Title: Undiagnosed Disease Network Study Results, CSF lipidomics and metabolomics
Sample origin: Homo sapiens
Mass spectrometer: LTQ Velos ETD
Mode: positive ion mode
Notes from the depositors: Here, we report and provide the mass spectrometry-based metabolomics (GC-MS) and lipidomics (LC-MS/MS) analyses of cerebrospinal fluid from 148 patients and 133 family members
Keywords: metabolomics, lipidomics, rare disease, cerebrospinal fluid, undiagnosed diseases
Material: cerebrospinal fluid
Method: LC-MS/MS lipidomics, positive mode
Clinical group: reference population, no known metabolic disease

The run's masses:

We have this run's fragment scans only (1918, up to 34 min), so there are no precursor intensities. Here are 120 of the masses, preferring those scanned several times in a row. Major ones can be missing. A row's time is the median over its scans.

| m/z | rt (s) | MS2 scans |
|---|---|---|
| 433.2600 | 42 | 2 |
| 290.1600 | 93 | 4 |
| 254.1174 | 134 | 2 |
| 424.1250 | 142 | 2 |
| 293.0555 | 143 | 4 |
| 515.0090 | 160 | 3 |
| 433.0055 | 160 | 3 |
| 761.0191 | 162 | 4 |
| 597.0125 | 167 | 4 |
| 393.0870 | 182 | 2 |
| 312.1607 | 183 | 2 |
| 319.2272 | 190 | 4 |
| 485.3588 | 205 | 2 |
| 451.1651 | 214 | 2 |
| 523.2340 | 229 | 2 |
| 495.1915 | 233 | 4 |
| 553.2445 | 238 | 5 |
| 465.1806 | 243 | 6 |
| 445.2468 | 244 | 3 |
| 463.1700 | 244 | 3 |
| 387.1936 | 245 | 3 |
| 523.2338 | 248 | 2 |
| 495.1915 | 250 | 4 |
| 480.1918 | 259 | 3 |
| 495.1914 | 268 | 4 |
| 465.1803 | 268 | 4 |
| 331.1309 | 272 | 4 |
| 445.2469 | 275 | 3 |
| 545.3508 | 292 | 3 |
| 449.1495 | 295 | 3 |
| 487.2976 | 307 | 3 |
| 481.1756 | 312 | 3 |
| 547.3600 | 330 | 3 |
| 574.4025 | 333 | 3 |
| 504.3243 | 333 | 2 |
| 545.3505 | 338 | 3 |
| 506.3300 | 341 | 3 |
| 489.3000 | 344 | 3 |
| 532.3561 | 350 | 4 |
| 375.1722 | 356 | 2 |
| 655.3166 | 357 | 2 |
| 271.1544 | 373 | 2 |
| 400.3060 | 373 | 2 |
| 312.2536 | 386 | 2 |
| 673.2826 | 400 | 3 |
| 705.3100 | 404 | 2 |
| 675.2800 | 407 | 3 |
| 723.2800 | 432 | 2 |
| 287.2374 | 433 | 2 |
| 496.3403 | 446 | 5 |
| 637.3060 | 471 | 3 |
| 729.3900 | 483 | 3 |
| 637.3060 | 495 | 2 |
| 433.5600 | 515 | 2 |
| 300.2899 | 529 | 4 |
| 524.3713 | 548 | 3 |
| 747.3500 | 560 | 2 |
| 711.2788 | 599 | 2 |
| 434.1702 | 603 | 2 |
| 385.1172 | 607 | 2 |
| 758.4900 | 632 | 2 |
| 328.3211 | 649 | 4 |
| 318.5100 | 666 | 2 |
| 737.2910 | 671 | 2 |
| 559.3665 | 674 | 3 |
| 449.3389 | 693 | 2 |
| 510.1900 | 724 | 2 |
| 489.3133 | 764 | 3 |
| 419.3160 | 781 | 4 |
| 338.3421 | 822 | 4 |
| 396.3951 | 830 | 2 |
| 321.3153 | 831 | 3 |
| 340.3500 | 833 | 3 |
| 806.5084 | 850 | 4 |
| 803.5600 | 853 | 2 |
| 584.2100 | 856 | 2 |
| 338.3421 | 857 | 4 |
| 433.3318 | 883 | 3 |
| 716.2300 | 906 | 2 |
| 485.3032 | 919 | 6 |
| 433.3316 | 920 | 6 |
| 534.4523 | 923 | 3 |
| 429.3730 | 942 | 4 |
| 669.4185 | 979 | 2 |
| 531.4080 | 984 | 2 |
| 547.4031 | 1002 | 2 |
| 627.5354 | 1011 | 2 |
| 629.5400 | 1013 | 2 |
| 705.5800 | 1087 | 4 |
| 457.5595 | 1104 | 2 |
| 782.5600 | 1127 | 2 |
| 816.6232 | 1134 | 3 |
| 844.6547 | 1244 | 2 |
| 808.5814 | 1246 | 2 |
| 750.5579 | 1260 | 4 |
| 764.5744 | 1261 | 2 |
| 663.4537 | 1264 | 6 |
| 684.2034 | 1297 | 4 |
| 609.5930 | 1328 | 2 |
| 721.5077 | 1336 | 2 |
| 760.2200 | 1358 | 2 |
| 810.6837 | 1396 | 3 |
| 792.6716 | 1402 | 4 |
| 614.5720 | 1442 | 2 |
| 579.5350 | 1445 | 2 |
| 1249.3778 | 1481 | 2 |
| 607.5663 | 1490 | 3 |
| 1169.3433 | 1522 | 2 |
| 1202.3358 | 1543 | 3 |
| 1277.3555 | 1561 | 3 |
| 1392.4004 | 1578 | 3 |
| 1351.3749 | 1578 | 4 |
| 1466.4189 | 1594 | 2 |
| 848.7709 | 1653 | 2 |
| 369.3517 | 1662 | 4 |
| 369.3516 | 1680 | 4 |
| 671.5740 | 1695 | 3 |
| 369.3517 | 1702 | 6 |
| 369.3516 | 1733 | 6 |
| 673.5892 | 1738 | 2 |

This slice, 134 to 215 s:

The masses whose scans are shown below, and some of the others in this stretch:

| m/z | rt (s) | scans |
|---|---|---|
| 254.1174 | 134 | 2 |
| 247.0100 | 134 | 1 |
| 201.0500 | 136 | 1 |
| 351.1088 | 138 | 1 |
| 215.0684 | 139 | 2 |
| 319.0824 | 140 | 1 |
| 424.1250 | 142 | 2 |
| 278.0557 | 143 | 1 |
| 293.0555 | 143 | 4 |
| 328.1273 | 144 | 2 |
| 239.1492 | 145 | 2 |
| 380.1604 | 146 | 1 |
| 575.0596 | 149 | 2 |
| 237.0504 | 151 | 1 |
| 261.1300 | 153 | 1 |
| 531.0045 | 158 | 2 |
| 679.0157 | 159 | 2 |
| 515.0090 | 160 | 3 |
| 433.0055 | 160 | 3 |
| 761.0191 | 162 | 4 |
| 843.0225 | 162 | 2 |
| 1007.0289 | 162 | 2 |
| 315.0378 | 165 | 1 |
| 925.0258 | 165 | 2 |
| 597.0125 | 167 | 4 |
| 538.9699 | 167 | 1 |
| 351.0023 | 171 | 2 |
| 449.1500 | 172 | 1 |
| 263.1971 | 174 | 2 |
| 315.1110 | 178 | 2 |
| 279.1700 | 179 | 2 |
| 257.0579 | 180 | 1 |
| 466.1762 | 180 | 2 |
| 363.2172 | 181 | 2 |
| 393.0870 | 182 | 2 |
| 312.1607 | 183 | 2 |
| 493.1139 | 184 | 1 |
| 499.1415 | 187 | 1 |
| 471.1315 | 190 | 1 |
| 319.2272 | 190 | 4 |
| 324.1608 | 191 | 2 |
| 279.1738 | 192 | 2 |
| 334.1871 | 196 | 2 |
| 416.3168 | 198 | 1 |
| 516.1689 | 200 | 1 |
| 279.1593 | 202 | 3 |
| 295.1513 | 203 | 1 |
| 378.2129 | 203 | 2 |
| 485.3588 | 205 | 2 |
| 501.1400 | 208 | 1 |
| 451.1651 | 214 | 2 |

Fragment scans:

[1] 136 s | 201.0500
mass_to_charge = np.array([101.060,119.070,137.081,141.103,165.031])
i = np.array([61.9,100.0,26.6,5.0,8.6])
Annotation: Low-mass fragments fit 101.060 C5H9O2+.

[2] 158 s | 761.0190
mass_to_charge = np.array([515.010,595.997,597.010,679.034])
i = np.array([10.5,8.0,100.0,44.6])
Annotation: Likely salt cluster ion: C18H27O18Na10+. This scan alone may not settle the call. Estimated probability 0.84.

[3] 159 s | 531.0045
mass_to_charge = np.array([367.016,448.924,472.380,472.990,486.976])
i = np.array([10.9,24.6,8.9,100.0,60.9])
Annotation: Reads as inorganic or metal-containing ion. This scan alone may not settle the call. Estimated probability 0.63.

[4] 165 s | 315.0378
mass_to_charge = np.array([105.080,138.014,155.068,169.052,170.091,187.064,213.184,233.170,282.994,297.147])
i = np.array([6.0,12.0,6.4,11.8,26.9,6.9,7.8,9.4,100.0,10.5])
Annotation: Tentative composition C7H18NaO8P2+. This scan alone may not settle the call.

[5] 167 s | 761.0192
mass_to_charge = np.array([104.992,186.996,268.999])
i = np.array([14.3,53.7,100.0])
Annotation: Likely salt cluster ion: C18H27O18Na10+. Estimated probability 0.85.

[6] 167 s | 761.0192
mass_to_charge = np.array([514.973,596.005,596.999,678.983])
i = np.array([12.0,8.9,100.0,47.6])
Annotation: Likely salt cluster ion: C18H27O18Na10+. This scan alone may not settle the call. Estimated probability 0.84.

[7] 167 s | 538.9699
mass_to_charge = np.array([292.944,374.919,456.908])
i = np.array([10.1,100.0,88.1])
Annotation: Reads as inorganic or metal-containing ion. Estimated probability 0.80.

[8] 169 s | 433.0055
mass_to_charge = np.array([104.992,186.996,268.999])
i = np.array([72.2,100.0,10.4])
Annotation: Likely salt cluster ion: C10H15O10Na6+. Estimated probability 0.87.

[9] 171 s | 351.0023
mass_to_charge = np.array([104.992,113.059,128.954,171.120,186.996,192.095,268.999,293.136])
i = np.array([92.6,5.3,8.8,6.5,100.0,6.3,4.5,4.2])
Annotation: Likely salt cluster ion: C8H12O8Na5+. Estimated probability 0.97.

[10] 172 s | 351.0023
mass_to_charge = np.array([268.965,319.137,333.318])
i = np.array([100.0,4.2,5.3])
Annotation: Likely salt cluster ion: C8H12O8Na5+. This scan alone may not settle the call. Estimated probability 0.95.

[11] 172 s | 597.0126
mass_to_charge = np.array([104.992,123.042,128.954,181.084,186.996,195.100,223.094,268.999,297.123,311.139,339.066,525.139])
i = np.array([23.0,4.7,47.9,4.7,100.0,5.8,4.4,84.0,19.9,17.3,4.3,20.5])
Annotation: Likely salt cluster ion: C14H21O14Na8+. This scan alone may not settle the call. Estimated probability 0.92.

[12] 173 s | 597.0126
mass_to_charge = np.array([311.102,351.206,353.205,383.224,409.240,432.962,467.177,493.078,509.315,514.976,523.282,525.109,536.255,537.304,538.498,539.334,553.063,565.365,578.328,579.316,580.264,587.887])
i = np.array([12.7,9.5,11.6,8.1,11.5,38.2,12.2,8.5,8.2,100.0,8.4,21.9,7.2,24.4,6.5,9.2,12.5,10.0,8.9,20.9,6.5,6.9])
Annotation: Likely salt cluster ion: C14H21O14Na8+. This scan alone may not settle the call. Estimated probability 0.92.

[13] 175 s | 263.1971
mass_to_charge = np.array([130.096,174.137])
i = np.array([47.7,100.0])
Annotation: Tentative composition C12H27N2O4+. Estimated probability 0.51.
Possible structures for C12H26N2O4 [M+H]+ (probability):
- 0.16 1,4,10,13-Tetraoxa-7,16-diazacyclooctadecane, C1COCCOCCNCCOCCOCCN1
- 0.84 other

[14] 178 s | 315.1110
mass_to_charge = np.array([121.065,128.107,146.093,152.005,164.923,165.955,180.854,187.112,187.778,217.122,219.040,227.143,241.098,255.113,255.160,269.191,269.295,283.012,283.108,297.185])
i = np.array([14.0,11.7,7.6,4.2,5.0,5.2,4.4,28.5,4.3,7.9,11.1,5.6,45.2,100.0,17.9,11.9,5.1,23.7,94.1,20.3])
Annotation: Low-mass fragments fit 146.093 C5H12N3O2+, 128.107 C7H14NO+, 121.065 C8H9O+.

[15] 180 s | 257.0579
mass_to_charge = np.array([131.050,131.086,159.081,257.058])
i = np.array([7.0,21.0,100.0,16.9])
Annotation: Tentative formulas, best first: C11H14O5P+ 0.25; C12H14ClO4+ 0.18. Neutral losses: H3PO4 to 159.081. Low-mass fragments fit 131.086 C10H11+.

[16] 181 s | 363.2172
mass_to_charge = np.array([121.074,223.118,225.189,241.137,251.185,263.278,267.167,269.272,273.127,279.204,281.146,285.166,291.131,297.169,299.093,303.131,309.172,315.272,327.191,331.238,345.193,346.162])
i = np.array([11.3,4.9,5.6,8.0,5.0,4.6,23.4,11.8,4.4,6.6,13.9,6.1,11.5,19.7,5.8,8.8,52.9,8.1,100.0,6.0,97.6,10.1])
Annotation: The ion is C21H31O5+. This scan alone may not settle the call.

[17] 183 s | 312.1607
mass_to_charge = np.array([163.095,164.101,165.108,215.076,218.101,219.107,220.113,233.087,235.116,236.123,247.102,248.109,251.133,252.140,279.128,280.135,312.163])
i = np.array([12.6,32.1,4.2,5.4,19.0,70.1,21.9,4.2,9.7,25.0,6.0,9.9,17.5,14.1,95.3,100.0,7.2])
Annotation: Neutral losses: CH4O to 280.135, C2H4O2 to 252.140.

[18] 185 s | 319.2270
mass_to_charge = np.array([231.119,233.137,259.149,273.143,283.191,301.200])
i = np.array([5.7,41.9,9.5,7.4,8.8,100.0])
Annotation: The ion is C20H31O3+. This scan alone may not settle the call. Much of the strong signal is not assigned to this ion.

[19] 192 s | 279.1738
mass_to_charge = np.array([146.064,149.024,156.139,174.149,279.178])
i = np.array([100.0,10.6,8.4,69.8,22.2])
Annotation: Tentative formulas, best first: C12H27N2O3S+ 0.82. The first would be C12H26N2O3S as [M+H]+. If C12H27N2O3S+: assigned product ions: 174.149 C9H20NO2+, 156.139 C9H18NO+, 146.064 C6H12NOS+.

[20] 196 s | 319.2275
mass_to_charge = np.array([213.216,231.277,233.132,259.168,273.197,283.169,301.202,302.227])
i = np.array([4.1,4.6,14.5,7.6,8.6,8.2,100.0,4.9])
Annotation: The ion is C20H31O3+. This scan alone may not settle the call. Much of the strong signal is not assigned to this ion.

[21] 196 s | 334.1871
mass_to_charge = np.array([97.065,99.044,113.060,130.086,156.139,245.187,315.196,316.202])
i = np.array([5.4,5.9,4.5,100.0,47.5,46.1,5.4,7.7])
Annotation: Tentative composition C15H28NO7+. This scan alone may not settle the call. Estimated probability 0.81.
Annotated peaks:
- 156.139 C9H18NO+
- 113.060 C6H9O2+
- 99.044 C5H7O2+
- 97.065 C6H9O+

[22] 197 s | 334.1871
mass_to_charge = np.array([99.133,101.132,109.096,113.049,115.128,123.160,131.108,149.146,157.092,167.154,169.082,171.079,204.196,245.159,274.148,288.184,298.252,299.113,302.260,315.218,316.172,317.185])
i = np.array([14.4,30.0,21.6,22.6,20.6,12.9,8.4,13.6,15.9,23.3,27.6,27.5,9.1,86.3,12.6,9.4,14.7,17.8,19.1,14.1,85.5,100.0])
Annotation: Low-mass fragments fit 167.154 C10H19N2+, 101.132 C7H17+.

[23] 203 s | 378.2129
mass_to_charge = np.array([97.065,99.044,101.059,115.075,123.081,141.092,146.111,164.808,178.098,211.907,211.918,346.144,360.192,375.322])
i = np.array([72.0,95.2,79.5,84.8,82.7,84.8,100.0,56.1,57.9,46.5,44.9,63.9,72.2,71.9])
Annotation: Tentative composition C17H32NO8+. The call may need more than this one scan.

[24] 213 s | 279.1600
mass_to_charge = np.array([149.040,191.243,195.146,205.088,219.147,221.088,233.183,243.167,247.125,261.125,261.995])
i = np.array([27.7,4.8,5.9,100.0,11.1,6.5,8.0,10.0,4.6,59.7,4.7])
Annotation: Tentative composition C16H23O4+. This scan alone may not settle the call.

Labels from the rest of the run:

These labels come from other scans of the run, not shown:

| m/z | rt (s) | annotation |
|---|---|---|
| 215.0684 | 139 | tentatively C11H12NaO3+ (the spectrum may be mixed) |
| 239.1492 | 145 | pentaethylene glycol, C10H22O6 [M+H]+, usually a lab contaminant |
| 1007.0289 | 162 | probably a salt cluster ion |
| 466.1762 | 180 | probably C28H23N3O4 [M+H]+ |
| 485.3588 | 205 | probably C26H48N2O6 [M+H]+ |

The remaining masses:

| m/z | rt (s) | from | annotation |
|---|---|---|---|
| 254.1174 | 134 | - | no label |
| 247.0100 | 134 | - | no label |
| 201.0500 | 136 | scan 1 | no label |
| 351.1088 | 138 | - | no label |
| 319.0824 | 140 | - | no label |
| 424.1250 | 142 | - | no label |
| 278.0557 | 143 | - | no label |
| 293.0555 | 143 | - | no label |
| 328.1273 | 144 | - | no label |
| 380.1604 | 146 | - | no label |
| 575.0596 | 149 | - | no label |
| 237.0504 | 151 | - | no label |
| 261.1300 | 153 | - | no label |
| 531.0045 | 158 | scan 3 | probably an inorganic or metal-containing ion |
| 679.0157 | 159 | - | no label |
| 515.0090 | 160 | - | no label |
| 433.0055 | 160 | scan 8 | probably a salt cluster ion |
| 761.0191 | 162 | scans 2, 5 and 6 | probably a salt cluster ion |
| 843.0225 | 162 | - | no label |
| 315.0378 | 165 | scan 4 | tentatively C7H18NaO8P2+ |
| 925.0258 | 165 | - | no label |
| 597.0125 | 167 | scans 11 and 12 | probably a salt cluster ion |
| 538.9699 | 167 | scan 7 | probably an inorganic or metal-containing ion |
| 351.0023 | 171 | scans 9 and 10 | probably a salt cluster ion |
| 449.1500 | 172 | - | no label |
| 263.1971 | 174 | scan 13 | tentatively C12H27N2O4+ |
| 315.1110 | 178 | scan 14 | no label |
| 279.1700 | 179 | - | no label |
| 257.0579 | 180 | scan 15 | no label |
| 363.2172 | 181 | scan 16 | probably C21H31O5+ |
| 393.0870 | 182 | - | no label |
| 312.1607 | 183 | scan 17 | no label |
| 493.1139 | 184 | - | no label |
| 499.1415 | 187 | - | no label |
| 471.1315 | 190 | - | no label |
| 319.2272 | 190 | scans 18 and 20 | probably C20H31O3+ (the spectrum may be mixed) |
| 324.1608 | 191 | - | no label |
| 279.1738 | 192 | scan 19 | no label |
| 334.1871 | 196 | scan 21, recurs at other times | tentatively C15H28NO7+ (perhaps background, or a peak's tail) |
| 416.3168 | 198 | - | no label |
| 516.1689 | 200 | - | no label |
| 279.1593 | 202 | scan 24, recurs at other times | tentatively C16H23O4+ (perhaps background, or a peak's tail) |
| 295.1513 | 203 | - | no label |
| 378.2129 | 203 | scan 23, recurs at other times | tentatively C17H32NO8+ (perhaps background, or a peak's tail) |
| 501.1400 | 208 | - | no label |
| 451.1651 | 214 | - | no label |